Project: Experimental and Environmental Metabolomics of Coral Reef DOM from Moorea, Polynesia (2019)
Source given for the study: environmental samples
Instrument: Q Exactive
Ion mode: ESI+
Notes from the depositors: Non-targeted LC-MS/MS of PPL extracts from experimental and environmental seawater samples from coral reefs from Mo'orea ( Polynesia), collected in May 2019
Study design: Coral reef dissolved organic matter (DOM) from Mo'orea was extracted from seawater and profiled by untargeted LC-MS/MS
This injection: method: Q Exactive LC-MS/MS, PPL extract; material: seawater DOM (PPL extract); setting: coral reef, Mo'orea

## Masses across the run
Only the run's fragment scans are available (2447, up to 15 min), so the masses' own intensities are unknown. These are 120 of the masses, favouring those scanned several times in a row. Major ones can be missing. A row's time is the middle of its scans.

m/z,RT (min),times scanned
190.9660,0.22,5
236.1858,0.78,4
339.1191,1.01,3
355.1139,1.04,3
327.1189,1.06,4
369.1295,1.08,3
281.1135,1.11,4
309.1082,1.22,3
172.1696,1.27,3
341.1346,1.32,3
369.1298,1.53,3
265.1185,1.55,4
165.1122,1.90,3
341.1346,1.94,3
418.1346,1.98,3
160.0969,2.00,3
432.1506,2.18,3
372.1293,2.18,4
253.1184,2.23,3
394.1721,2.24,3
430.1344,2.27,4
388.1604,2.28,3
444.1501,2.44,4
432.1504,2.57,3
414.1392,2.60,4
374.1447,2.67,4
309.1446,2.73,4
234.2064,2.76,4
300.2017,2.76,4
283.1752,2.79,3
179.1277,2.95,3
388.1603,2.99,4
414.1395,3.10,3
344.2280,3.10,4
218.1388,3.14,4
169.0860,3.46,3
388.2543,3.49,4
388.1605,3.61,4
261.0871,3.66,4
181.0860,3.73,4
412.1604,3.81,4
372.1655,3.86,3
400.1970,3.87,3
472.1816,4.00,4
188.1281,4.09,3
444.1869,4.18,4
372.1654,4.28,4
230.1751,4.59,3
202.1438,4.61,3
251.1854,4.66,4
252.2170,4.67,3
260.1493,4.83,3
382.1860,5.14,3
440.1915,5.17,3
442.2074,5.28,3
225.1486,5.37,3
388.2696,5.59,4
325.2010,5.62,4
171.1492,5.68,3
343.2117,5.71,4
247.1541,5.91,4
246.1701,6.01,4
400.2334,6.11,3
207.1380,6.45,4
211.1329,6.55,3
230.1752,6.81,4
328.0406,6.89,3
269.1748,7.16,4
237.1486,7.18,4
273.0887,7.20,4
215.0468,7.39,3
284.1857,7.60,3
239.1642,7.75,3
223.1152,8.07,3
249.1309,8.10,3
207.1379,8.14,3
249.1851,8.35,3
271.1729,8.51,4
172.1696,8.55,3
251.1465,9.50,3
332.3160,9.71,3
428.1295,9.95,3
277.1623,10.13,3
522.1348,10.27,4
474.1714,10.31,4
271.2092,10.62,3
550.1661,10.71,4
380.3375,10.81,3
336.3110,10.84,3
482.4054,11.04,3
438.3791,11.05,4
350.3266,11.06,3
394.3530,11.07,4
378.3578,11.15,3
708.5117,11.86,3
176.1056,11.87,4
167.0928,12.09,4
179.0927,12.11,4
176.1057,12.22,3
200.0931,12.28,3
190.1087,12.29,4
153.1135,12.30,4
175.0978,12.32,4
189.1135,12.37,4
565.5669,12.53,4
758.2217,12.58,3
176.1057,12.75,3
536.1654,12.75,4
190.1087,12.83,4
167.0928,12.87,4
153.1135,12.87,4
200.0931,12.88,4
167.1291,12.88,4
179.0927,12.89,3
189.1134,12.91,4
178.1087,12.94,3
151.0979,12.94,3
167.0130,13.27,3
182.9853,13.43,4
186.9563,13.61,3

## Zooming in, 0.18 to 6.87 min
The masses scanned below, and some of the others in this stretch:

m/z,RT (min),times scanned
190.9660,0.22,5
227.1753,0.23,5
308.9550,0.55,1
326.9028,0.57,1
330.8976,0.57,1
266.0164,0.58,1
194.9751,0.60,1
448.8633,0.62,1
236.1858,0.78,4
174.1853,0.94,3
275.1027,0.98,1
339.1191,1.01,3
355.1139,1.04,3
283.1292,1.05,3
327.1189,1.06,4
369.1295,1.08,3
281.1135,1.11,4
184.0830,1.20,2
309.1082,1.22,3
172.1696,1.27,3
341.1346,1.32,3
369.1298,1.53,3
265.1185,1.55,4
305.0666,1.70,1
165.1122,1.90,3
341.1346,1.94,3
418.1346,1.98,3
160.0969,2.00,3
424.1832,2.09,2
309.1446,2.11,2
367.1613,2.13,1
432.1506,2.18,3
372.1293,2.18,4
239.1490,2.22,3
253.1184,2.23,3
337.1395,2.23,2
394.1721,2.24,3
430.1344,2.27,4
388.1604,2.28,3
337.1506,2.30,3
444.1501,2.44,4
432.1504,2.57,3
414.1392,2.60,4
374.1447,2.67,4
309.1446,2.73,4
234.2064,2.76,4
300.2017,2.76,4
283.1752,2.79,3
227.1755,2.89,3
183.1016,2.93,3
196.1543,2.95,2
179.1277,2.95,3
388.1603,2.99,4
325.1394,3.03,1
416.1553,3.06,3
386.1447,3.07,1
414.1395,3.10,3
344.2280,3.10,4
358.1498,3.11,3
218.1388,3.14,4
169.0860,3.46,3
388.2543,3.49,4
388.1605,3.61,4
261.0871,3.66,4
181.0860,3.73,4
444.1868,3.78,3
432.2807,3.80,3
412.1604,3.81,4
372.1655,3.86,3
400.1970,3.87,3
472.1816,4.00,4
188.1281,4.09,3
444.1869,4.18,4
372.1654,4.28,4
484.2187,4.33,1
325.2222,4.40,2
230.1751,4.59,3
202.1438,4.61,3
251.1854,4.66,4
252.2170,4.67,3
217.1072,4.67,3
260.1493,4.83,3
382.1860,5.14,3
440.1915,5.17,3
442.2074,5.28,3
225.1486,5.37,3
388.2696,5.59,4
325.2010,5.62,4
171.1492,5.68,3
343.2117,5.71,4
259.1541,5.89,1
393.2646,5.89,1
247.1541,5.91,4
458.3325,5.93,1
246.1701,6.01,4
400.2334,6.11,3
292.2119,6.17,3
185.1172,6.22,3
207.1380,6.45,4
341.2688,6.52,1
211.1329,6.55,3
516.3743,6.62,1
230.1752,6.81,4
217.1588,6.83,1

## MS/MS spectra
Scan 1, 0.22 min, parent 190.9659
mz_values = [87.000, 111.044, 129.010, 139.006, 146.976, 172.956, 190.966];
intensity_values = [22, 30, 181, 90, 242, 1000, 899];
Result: Likely formula C7H4Cl2O2 ([M+H]+, ion C7H5Cl2O2+). (p = 1.00).
Peak assignments: m/z 190.966 C7H5Cl2O2+ (precursor); m/z 172.956 C7H3Cl2O+ (H2O lost); m/z 146.976 C6H5Cl2+ (CO2 lost)
Ranked candidates for C7H4Cl2O2 [M+H]+: 2,4-Dichlorobenzoic acid, O=C(O)c1ccc(Cl)cc1Cl (0.30); 2,6-dichlorobenzoic acid, O=C(O)c1c(Cl)cccc1Cl (0.10); 2,5-dichlorobenzoic acid, O=C(O)c1cc(Cl)ccc1Cl (0.09); 3,4-dichlorobenzoic acid, O=C(O)c1ccc(Cl)c(Cl)c1 (0.05); 2,3-dichlorobenzoic acid, O=C(O)c1cccc(Cl)c1Cl (0.05); something else (0.41)

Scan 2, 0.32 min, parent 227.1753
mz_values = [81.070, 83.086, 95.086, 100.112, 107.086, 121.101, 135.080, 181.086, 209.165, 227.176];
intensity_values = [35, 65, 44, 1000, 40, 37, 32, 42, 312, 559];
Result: Ion formula C12H23N2O2+; adduct and structure open. (p = 1.00).
Peak assignments: m/z 227.176 C12H23N2O2+ (precursor); m/z 209.165 C12H21N2O+ (H2O lost); m/z 107.086 C8H11+; m/z 100.112 C6H14N+; m/z 95.086 C7H11+; m/z 83.086 C6H11+

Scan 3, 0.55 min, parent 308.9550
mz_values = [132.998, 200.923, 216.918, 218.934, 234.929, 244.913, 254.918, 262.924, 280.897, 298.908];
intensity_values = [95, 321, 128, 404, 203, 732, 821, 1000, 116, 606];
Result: Reads as inorganic or metal-containing ion. (p = 0.65)

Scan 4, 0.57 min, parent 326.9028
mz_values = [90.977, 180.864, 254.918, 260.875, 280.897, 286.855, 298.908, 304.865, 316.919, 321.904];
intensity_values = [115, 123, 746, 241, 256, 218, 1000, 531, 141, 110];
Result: Neutral losses: CO to 298.908, CH2O2 to 280.897.

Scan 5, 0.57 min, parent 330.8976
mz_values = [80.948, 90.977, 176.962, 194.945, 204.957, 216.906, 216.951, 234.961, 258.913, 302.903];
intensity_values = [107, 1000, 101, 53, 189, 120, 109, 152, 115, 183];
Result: Reads as inorganic or metal-containing ion. (p = 0.65)

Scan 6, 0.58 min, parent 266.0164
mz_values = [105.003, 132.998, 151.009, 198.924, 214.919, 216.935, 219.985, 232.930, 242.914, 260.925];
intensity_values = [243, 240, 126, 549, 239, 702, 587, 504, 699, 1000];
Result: Reads as inorganic or metal-containing ion. (p = 0.80)

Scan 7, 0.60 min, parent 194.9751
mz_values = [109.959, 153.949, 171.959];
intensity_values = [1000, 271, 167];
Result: Reads as inorganic or metal-containing ion. (p = 0.80)

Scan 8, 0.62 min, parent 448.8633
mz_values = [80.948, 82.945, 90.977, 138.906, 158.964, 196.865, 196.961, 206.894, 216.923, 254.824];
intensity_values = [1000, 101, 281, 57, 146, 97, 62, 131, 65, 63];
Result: Reads as inorganic or metal-containing ion. (p = 0.65)

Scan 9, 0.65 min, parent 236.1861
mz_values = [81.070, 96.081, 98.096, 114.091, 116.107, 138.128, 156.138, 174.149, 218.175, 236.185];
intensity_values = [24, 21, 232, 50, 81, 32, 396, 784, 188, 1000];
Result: Likely formula C11H25NO4 ([M+H]+, ion C11H26NO4+). (p = 0.99).
Peak assignments: m/z 236.185 C11H26NO4+ (precursor); m/z 218.175 C11H24NO3+ (H2O lost); m/z 174.149 C9H20NO2+ (C2H6O2 lost); m/z 156.138 C9H18NO+; m/z 138.128 C9H16N+; m/z 116.107 C6H14NO+; m/z 114.091 C6H12NO+; m/z 98.096 C6H12N+
Ranked candidates for C11H25NO4 [M+H]+: CC(O)CN(CC(C)O)CC(C)OCCO (0.38); something else (0.62)

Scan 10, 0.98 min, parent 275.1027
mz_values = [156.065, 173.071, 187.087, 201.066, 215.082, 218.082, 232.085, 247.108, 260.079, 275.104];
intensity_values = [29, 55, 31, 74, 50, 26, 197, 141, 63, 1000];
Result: Likely formula C14H14N2O4 ([M+H]+, ion C14H15N2O4+). (p = 0.79).
Peak assignments: m/z 275.104 C14H15N2O4+ (precursor); m/z 260.079 C13H12N2O4+•; m/z 247.108 C13H15N2O3+ (CO lost); m/z 232.085 C12H12N2O3+•; m/z 218.082 C12H12NO3+ (C2H3NO lost); m/z 215.082 C12H11N2O2+ (C2H4O2 lost); m/z 201.066 C11H9N2O2+ (C3H6O2 lost); m/z 187.087 C11H11N2O+ (C3H4O3 lost); m/z 173.071 C10H9N2O+; m/z 156.065 C7H10NO3+

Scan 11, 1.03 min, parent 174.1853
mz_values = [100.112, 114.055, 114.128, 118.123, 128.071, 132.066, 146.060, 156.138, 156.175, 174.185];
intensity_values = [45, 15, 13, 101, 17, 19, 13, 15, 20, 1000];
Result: Likely formula C10H23NO ([M+H]+, ion C10H24NO+). (p = 0.92).
Peak assignments: m/z 174.185 C10H24NO+ (precursor); m/z 156.175 C10H22N+ (H2O lost); m/z 118.123 C6H16NO+ (C4H8 lost); m/z 114.128 C7H16N+ (C3H8O lost); m/z 100.112 C6H14N+ (C4H10O lost)
Ranked candidates for C10H23NO [M+H]+: 2-(dibutylamino)ethanol, CCCCN(CCO)CCCC (0.12); something else (0.88)

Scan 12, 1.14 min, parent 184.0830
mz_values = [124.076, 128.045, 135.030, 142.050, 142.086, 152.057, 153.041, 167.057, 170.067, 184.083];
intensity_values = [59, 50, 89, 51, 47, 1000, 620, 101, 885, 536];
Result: Likely formula C6H9N5O2 ([M+H]+, ion C6H10N5O2+). (p = 0.99).
Peak assignments: m/z 184.083 C6H10N5O2+ (precursor); m/z 170.067 C5H8N5O2+ (CH2 lost); m/z 167.057 C6H7N4O2+ (NH3 lost); m/z 153.041 C5H5N4O2+ (CH5N lost); m/z 152.057 C5H6N5O+ (CH4O lost); m/z 135.030 C5H3N4O+; m/z 128.045 C4H6N3O2+ (C2H4N2 lost)

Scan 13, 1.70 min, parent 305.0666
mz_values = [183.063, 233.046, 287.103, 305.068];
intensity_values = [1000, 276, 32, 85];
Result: Likely formula C10H18O7S ([M+Na]+, ion C10H18NaO7S+). Another ion of the same compound would help confirm this. (p = 0.71).
Peak assignments: m/z 305.068 C10H18NaO7S+ (precursor); m/z 233.046 C7H14NaO5S+ (C3H4O2 lost); m/z 183.063 C7H12NaO4+

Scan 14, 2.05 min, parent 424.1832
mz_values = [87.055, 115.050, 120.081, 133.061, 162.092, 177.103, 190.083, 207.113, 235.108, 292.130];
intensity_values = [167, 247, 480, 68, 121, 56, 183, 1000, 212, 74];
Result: Likely formula C18H25N5O7 ([M+H]+, ion C18H26N5O7+). (p = 1.00).
Peak assignments: m/z 292.130 C14H18N3O4+; m/z 235.108 C12H15N2O3+; m/z 207.113 C11H15N2O2+; m/z 190.083 C6H12N3O4+; m/z 177.103 C10H13N2O+; m/z 162.092 C10H12NO+; m/z 133.061 C4H9N2O3+; m/z 120.081 C8H10N+; m/z 115.050 C4H7N2O2+; m/z 87.055 C3H7N2O+
Ranked candidates for C18H25N5O7 [M+H]+: NC(CO)C(=O)NC(Cc1ccccc1)C(=O)NCC(=O)NCC(=O)NCC(=O)O (in silico) (0.17); something else (0.83)

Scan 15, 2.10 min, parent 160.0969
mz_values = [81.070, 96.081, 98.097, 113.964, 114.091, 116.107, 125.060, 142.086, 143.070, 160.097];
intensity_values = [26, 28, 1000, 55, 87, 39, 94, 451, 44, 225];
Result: Likely formula C7H13NO3 ([M+H]+, ion C7H14NO3+). (p = 0.93).
Peak assignments: m/z 160.097 C7H14NO3+ (precursor); m/z 143.070 C7H11O3+ (NH3 lost); m/z 142.086 C7H12NO2+ (H2O lost); m/z 125.060 C7H9O2+ (H2O + NH3 lost); m/z 114.091 C6H12NO+ (CH2O2 lost); m/z 98.097 C6H12N+ (CH2O3 lost)
Ranked candidates for C7H13NO3 [M+H]+: 7-amino-3-oxoheptanoic acid, NCCCCC(=O)CC(=O)O (0.10); something else (0.90)

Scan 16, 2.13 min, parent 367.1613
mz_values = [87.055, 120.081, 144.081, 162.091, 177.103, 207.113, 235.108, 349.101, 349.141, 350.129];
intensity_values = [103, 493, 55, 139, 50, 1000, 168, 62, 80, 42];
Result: Likely formula C16H22N4O6 ([M+H]+, ion C16H23N4O6+). (p = 1.00).
Peak assignments: m/z 235.108 C12H15N2O3+; m/z 207.113 C11H15N2O2+; m/z 177.103 C10H13N2O+; m/z 162.091 C10H12NO+; m/z 144.081 C10H10N+; m/z 120.081 C8H10N+; m/z 87.055 C3H7N2O+

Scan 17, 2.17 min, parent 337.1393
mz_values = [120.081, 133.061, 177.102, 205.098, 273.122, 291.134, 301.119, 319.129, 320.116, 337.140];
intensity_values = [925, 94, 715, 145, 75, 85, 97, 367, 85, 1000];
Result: Likely formula C16H20N2O6 ([M+H]+, ion C16H21N2O6+). (p = 0.86).
Peak assignments: m/z 337.140 C16H21N2O6+ (precursor); m/z 319.129 C16H19N2O5+ (H2O lost); m/z 301.119 C16H17N2O4+ (2 H2O lost); m/z 291.134 C15H19N2O4+ (CH2O2 lost); m/z 205.098 C11H13N2O2+; m/z 177.102 C10H13N2O+; m/z 133.061 C4H9N2O3+; m/z 120.081 C8H10N+

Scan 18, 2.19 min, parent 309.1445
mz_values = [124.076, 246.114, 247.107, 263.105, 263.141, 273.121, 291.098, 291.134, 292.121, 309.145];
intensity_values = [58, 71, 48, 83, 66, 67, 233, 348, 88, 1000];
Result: Ion formula C15H21N2O5+; adduct and structure open. (p = 0.99).
Peak assignments: m/z 309.145 C15H21N2O5+ (precursor); m/z 291.134 C15H19N2O4+ (H2O lost); m/z 247.107 C13H15N2O3+ (C2H6O2 lost); m/z 246.114 C14H16NO3+ (CH5NO2 lost); m/z 124.076 C7H10NO+

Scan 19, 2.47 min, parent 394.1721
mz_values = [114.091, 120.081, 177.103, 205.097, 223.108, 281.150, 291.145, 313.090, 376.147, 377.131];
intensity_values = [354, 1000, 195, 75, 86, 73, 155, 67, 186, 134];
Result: Likely formula C17H23N5O6 ([M+H]+, ion C17H24N5O6+). (p = 0.93).
Peak assignments: m/z 291.145 C14H19N4O3+; m/z 281.150 C14H21N2O4+; m/z 223.108 C11H15N2O3+; m/z 205.097 C11H13N2O2+; m/z 177.103 C10H13N2O+; m/z 120.081 C8H10N+; m/z 114.091 C6H12NO+
Ranked candidates for C17H23N5O6 [M+H]+: NCC(=O)NCC(=O)NCC(=O)NC(Cc1ccccc1)C(=O)NCC(=O)O (in silico) (0.22); something else (0.78)

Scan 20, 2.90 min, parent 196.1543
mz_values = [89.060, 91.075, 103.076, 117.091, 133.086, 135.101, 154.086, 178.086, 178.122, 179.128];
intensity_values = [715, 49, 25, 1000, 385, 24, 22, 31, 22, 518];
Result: Likely 2-[2-(2-Ethoxyethoxy)ethoxy]ethanol, CCOCCOCCOCCO (C8H18O4, [M+NH4]+). (p = 0.74). Class: Organooxygen compounds.
Peak assignments: m/z 179.128 C8H19O4+ (NH3 lost); m/z 133.086 C6H13O3+; m/z 117.091 C6H13O2+ (*CCOCCOCC); m/z 91.075 C4H11O2+; m/z 89.060 C4H9O2+
Ranked candidates for C8H18O4 [M+NH4]+: 2-[2-(2-Ethoxyethoxy)ethoxy]ethanol, CCOCCOCCOCCO (0.74); something else (0.26)

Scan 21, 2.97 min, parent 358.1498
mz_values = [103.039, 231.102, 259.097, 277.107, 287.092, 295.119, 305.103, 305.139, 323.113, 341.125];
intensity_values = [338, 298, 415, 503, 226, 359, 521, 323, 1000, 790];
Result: Likely formula C16H20O8 ([M+NH4]+, ion C16H24NO8+). (p = 0.98).
Peak assignments: m/z 323.113 C16H19O7+ (H2O + NH3 lost); m/z 305.103 C16H17O6+ (2 H2O + NH3 lost); m/z 287.092 C16H15O5+; m/z 277.107 C15H17O5+; m/z 259.097 C15H15O4+; m/z 231.102 C14H15O3+; m/z 103.039 C4H7O3+

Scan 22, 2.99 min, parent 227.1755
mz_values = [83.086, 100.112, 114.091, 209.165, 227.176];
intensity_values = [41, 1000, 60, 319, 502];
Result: Ion formula C12H23N2O2+; adduct and structure open. (p = 1.00).
Peak assignments: m/z 227.176 C12H23N2O2+ (precursor); m/z 209.165 C12H21N2O+ (H2O lost); m/z 114.091 C6H12NO+; m/z 100.112 C6H14N+; m/z 83.086 C6H11+

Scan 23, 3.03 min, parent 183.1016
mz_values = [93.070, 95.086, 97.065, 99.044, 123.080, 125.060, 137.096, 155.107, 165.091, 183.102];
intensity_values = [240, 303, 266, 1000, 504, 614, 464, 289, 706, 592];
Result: Ion formula C10H15O3+; adduct and structure open. (p = 1.00).
Peak assignments: m/z 183.102 C10H15O3+ (precursor); m/z 165.091 C10H13O2+ (H2O lost); m/z 155.107 C9H15O2+ (CO lost); m/z 137.096 C9H13O+ (CH2O2 lost); m/z 125.060 C7H9O2+ (C3H6O lost); m/z 123.080 C8H11O+ (C2H4O2 lost); m/z 99.044 C5H7O2+ (C5H8O lost); m/z 97.065 C6H9O+ (C4H6O2 lost); m/z 95.086 C7H11+ (C3H4O3 lost); m/z 93.070 C7H9+ (C3H6O3 lost)

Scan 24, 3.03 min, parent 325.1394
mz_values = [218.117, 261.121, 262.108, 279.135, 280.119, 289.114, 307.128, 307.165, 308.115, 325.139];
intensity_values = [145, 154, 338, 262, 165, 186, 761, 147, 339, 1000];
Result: Ion formula C15H21N2O6+; adduct and structure open. (p = 0.99).
Peak assignments: m/z 325.139 C15H21N2O6+ (precursor); m/z 307.128 C15H19N2O5+ (H2O lost); m/z 280.119 C14H18NO5+ (CH3NO lost); m/z 279.135 C14H19N2O4+ (CH2O2 lost); m/z 262.108 C14H16NO4+ (CH5NO2 lost); m/z 218.117 C13H16NO2+

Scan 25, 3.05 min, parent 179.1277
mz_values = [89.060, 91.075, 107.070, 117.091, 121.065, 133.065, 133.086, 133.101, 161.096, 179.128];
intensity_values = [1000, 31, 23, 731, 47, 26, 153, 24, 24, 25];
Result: Elutes with scan 20, and together they fit one molecule, C8H18O4, as [M+NH4]+ there and [M+H]+ here. So this ion is probably C8H19O4+.
Peak assignments: m/z 179.128 C8H19O4+ (precursor); m/z 133.086 C6H13O3+ (C2H6O lost); m/z 117.091 C6H13O2+ (C2H6O2 lost); m/z 89.060 C4H9O2+ (C4H10O2 lost)

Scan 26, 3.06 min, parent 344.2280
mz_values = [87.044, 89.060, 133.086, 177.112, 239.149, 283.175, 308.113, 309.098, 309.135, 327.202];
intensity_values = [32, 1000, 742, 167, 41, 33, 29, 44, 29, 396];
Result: C14H30O8, seen as [M+NH4]+; assigned to heptaethylene glycol, OCCOCCOCCOCCOCCOCCOCCO. (p = 0.95). Class: Organooxygen compounds.
Peak assignments: m/z 327.202 C14H31O8+ (NH3 lost); m/z 239.149 C10H23O6+ (*OCCOCCOCCOCCOCCO); m/z 177.112 C8H17O4+ (*CCOCCOCCOCCO); m/z 133.086 C6H13O3+ (*CCOCCOCCO); m/z 89.060 C4H9O2+ (*CCOCCO)
Ranked candidates for C14H30O8 [M+NH4]+: heptaethylene glycol, OCCOCCOCCOCCOCCOCCOCCO (0.95); something else (0.05)

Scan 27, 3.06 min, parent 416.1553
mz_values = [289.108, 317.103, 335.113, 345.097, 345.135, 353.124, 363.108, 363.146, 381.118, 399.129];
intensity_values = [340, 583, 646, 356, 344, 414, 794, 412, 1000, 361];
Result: Likely formula C18H22O10 ([M+NH4]+, ion C18H26NO10+). (p = 0.98).
Peak assignments: m/z 399.129 C18H23O10+ (NH3 lost); m/z 381.118 C18H21O9+ (H2O + NH3 lost); m/z 363.108 C18H19O8+ (2 H2O + NH3 lost); m/z 353.124 C17H21O8+ (CH5NO2 lost); m/z 345.097 C18H17O7+; m/z 335.113 C17H19O7+; m/z 317.103 C17H17O6+; m/z 289.108 C16H17O5+

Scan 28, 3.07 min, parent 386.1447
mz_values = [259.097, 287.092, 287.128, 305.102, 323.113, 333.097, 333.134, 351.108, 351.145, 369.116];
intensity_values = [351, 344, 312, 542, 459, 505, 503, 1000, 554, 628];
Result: Ion formula C17H24NO9+; adduct and structure open. (p = 1.00).
Peak assignments: m/z 351.108 C17H19O8+ (H2O + NH3 lost); m/z 333.097 C17H17O7+ (2 H2O + NH3 lost); m/z 323.113 C16H19O7+ (CH5NO2 lost); m/z 305.102 C16H17O6+; m/z 287.092 C16H15O5+; m/z 259.097 C15H15O4+

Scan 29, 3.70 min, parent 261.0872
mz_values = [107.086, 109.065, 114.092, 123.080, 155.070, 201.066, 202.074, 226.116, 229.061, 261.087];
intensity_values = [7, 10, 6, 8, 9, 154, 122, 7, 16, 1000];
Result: Tentative composition C13H13N2O4+. (p = 0.61).
Peak assignments: m/z 261.087 C13H13N2O4+ (precursor); m/z 229.061 C12H9N2O3+ (CH4O lost); m/z 202.074 C11H10N2O2+•; m/z 201.066 C11H9N2O2+ (C2H4O2 lost); m/z 109.065 C7H9O+

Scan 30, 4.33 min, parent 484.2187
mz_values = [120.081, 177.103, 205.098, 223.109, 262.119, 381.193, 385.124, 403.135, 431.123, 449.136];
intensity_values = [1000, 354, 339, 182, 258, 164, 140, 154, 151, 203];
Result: Likely formula C24H29N5O6 ([M+H]+, ion C24H30N5O6+). (p = 0.99).
Peak assignments: m/z 381.193 C21H25N4O3+; m/z 262.119 C13H16N3O3+; m/z 205.098 C11H13N2O2+; m/z 177.103 C10H13N2O+; m/z 120.081 C8H10N+

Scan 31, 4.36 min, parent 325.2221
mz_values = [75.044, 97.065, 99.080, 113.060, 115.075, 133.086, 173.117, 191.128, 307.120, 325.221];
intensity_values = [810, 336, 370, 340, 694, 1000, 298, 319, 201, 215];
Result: Likely formula C15H32O7 ([M+H]+, ion C15H33O7+). (p = 0.95).
Peak assignments: m/z 325.221 C15H33O7+ (precursor); m/z 191.128 C9H19O4+; m/z 173.117 C9H17O3+; m/z 133.086 C6H13O3+; m/z 115.075 C6H11O2+; m/z 113.060 C6H9O2+; m/z 99.080 C6H11O+; m/z 97.065 C6H9O+; m/z 75.044 C3H7O2+

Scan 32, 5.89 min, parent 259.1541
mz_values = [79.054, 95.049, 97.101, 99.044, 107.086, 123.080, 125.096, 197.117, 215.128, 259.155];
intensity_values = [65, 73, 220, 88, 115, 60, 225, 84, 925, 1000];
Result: Tentatively 1,4,7-trioxacyclohexadecane-8,16-dione, O=C1CCCCCCCC(=O)OCCOCCO1 or a related isomer (C13H22O5, [M+H]+). (p = 0.51).
Peak assignments: m/z 259.155 C13H23O5+ (precursor); m/z 215.128 C11H19O4+ (C2H4O lost); m/z 197.117 C11H17O3+ (C2H6O2 lost); m/z 125.096 C8H13O+; m/z 123.080 C8H11O+; m/z 107.086 C8H11+; m/z 99.044 C5H7O2+; m/z 97.101 C7H13+; m/z 95.049 C6H7O+; m/z 79.054 C6H7+
Ranked candidates: 1,4,7-trioxacyclohexadecane-8,16-dione, O=C1CCCCCCCC(=O)OCCOCCO1 as [M+H]+ (0.48); 9-[2-(2-hydroxyethoxy)ethoxy]-9-oxononanoic acid, O=C(O)CCCCCCCC(=O)OCCOCCO as [M+H-H2O]+ (0.05); bis(2-hydroxyethyl) nonanedioate, O=C(CCCCCCCC(=O)OCCO)OCCO as [M+H-H2O]+ (0.04); something else (0.43)

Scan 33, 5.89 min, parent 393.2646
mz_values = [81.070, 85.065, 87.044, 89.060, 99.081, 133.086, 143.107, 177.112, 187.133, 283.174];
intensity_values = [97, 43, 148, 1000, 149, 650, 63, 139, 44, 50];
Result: C23H37O5+ fits the precursor's mass; [M+H]+ of C23H36O5. Structure not assigned.
Peak assignments: m/z 187.133 C10H19O3+; m/z 143.107 C8H15O2+; m/z 99.081 C6H11O+; m/z 87.044 C4H7O2+; m/z 85.065 C5H9O+; m/z 81.070 C6H9+

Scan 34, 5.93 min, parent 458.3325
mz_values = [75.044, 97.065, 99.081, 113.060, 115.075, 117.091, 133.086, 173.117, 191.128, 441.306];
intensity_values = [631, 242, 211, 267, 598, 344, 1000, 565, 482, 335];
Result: Likely formula C21H44O9 ([M+NH4]+, ion C21H48NO9+). (p = 0.98).
Peak assignments: m/z 441.306 C21H45O9+ (NH3 lost); m/z 191.128 C9H19O4+; m/z 173.117 C9H17O3+; m/z 133.086 C6H13O3+; m/z 117.091 C6H13O2+; m/z 115.075 C6H11O2+; m/z 113.060 C6H9O2+; m/z 99.081 C6H11O+; m/z 97.065 C6H9O+; m/z 75.044 C3H7O2+

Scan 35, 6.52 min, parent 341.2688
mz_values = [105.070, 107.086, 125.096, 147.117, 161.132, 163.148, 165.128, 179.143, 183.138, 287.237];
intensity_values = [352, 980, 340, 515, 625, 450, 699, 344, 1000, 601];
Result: Likely formula C20H36O4 ([M+H]+, ion C20H37O4+). (p = 0.92).
Peak assignments: m/z 287.237 C20H31O+ (3 H2O lost); m/z 183.138 C11H19O2+; m/z 179.143 C12H19O+; m/z 165.128 C11H17O+; m/z 163.148 C12H19+; m/z 161.132 C12H17+; m/z 147.117 C11H15+; m/z 125.096 C8H13O+; m/z 107.086 C8H11+; m/z 105.070 C8H9+

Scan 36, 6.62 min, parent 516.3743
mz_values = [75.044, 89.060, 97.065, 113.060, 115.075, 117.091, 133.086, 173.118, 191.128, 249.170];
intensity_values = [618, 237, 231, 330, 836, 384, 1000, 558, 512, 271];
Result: Likely formula C24H50O10 ([M+NH4]+, ion C24H54NO10+). (p = 0.94).
Peak assignments: m/z 249.170 C12H25O5+; m/z 191.128 C9H19O4+; m/z 173.118 C9H17O3+; m/z 133.086 C6H13O3+; m/z 117.091 C6H13O2+; m/z 115.075 C6H11O2+; m/z 113.060 C6H9O2+; m/z 97.065 C6H9O+; m/z 89.060 C4H9O2+; m/z 75.044 C3H7O2+

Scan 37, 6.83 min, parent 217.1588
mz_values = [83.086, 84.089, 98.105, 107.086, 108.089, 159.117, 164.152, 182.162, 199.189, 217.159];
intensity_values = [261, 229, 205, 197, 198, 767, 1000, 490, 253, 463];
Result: Ion formula C15H21O+; adduct and structure open.

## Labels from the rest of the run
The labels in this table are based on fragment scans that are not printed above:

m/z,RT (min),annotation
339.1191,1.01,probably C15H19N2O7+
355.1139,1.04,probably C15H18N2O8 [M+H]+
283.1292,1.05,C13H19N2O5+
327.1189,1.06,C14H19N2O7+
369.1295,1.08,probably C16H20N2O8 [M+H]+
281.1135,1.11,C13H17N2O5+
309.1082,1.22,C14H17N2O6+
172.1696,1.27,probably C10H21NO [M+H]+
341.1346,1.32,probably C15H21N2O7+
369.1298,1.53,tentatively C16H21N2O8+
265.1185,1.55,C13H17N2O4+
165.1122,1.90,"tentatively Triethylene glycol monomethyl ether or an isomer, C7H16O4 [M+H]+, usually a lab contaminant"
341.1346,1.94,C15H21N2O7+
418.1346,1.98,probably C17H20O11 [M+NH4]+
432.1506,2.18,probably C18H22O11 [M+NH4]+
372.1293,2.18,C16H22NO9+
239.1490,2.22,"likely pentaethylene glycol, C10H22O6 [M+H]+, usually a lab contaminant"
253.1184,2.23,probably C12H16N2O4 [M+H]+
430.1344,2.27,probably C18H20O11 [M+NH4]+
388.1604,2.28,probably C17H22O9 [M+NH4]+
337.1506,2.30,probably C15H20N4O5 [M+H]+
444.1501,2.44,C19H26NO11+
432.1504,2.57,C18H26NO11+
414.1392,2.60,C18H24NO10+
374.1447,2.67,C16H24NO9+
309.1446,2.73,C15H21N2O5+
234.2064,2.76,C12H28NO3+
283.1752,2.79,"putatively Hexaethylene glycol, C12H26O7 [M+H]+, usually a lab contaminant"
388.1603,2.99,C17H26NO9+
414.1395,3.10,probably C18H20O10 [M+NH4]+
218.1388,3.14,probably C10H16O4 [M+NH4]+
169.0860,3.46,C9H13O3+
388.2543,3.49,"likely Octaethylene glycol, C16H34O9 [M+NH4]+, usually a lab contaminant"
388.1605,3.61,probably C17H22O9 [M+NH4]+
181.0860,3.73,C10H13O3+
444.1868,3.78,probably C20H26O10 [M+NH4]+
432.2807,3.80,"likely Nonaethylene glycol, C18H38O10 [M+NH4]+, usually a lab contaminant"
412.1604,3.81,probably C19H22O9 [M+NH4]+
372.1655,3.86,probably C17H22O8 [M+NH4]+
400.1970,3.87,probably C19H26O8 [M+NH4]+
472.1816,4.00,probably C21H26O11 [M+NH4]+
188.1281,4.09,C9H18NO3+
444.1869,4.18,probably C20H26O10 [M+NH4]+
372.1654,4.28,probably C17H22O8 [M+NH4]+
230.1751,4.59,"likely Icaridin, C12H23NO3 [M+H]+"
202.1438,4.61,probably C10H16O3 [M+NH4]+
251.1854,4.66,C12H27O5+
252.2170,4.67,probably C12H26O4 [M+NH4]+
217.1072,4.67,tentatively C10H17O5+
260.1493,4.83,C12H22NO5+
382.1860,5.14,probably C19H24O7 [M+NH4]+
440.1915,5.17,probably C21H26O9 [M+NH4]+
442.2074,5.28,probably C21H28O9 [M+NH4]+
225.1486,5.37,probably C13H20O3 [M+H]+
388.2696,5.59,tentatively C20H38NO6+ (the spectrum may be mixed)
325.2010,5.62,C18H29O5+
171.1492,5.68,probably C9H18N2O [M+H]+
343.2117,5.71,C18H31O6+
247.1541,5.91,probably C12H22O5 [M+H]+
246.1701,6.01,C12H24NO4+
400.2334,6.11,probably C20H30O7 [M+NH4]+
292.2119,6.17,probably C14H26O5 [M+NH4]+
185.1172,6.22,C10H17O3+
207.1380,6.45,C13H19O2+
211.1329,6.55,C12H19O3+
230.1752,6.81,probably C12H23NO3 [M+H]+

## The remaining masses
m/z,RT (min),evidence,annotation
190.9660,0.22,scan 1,probably C7H4Cl2O2 [M+H]+
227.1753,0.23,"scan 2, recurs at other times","C12H23N2O2+ (perhaps background, or a peak's tail)"
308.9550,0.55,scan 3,probably an inorganic or metal-containing ion
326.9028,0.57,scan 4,unknown
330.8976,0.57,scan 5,probably an inorganic or metal-containing ion
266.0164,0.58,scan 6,probably an inorganic or metal-containing ion
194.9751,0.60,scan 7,probably an inorganic or metal-containing ion
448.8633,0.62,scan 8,probably an inorganic or metal-containing ion
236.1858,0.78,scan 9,probably C11H25NO4 [M+H]+
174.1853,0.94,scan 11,probably C10H23NO [M+H]+
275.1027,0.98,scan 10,probably C14H14N2O4 [M+H]+
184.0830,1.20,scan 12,probably C6H9N5O2 [M+H]+
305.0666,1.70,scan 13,probably C10H18O7S [M+Na]+
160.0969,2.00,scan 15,probably C7H13NO3 [M+H]+
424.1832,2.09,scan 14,probably C18H25N5O7 [M+H]+
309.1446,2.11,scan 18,C15H21N2O5+
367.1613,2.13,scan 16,probably C16H22N4O6 [M+H]+
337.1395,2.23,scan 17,probably C16H20N2O6 [M+H]+
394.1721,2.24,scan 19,probably C17H23N5O6 [M+H]+
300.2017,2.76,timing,"probably [M+NH4]+ of the molecule that gives 283.1752 (putatively Hexaethylene glycol), usually a lab contaminant"
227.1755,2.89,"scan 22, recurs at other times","C12H23N2O2+ (perhaps background, or a peak's tail)"
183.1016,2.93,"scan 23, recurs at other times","C10H15O3+ (perhaps background, or a peak's tail)"
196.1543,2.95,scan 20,"likely 2-[2-(2-Ethoxyethoxy)ethoxy]ethanol, C8H18O4 [M+NH4]+, usually a lab contaminant"
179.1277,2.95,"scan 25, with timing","probably [M+H]+ of the molecule that gives 196.1543 (likely 2-[2-(2-Ethoxyethoxy)ethoxy]ethanol), usually a lab contaminant"
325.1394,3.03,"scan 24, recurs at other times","C15H21N2O6+ (perhaps background, or a peak's tail)"
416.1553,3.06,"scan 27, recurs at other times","probably C18H22O10 [M+NH4]+ (perhaps background, or a peak's tail)"
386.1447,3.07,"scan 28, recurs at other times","C17H24NO9+ (perhaps background, or a peak's tail)"
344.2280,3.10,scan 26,"heptaethylene glycol, C14H30O8 [M+NH4]+, usually a lab contaminant"
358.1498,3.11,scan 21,probably C16H20O8 [M+NH4]+
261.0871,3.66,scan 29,tentatively C13H13N2O4+
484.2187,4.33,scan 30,probably C24H29N5O6 [M+H]+
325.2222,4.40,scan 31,probably C15H32O7 [M+H]+
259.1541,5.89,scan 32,"tentatively 1,4,7-trioxacyclohexadecane-8,16-dione or an isomer, C13H22O5 [M+H]+, usually a lab contaminant"
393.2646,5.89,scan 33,probably C23H36O5 [M+H]+
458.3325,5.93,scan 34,probably C21H44O9 [M+NH4]+
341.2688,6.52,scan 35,probably C20H36O4 [M+H]+
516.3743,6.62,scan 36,probably C24H50O10 [M+NH4]+
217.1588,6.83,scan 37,probably C15H21O+

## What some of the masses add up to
- At 2.79 min, 2 masses probably come from one molecule, putatively Hexaethylene glycol (C12H26O7), usually a lab contaminant: 283.1752 [M+H]+ and 300.2017 [M+NH4]+.
- At 2.95 min, 2 masses probably come from one molecule, likely 2-[2-(2-Ethoxyethoxy)ethoxy]ethanol (C8H18O4), usually a lab contaminant: 196.1543 [M+NH4]+ and 179.1277 [M+H]+.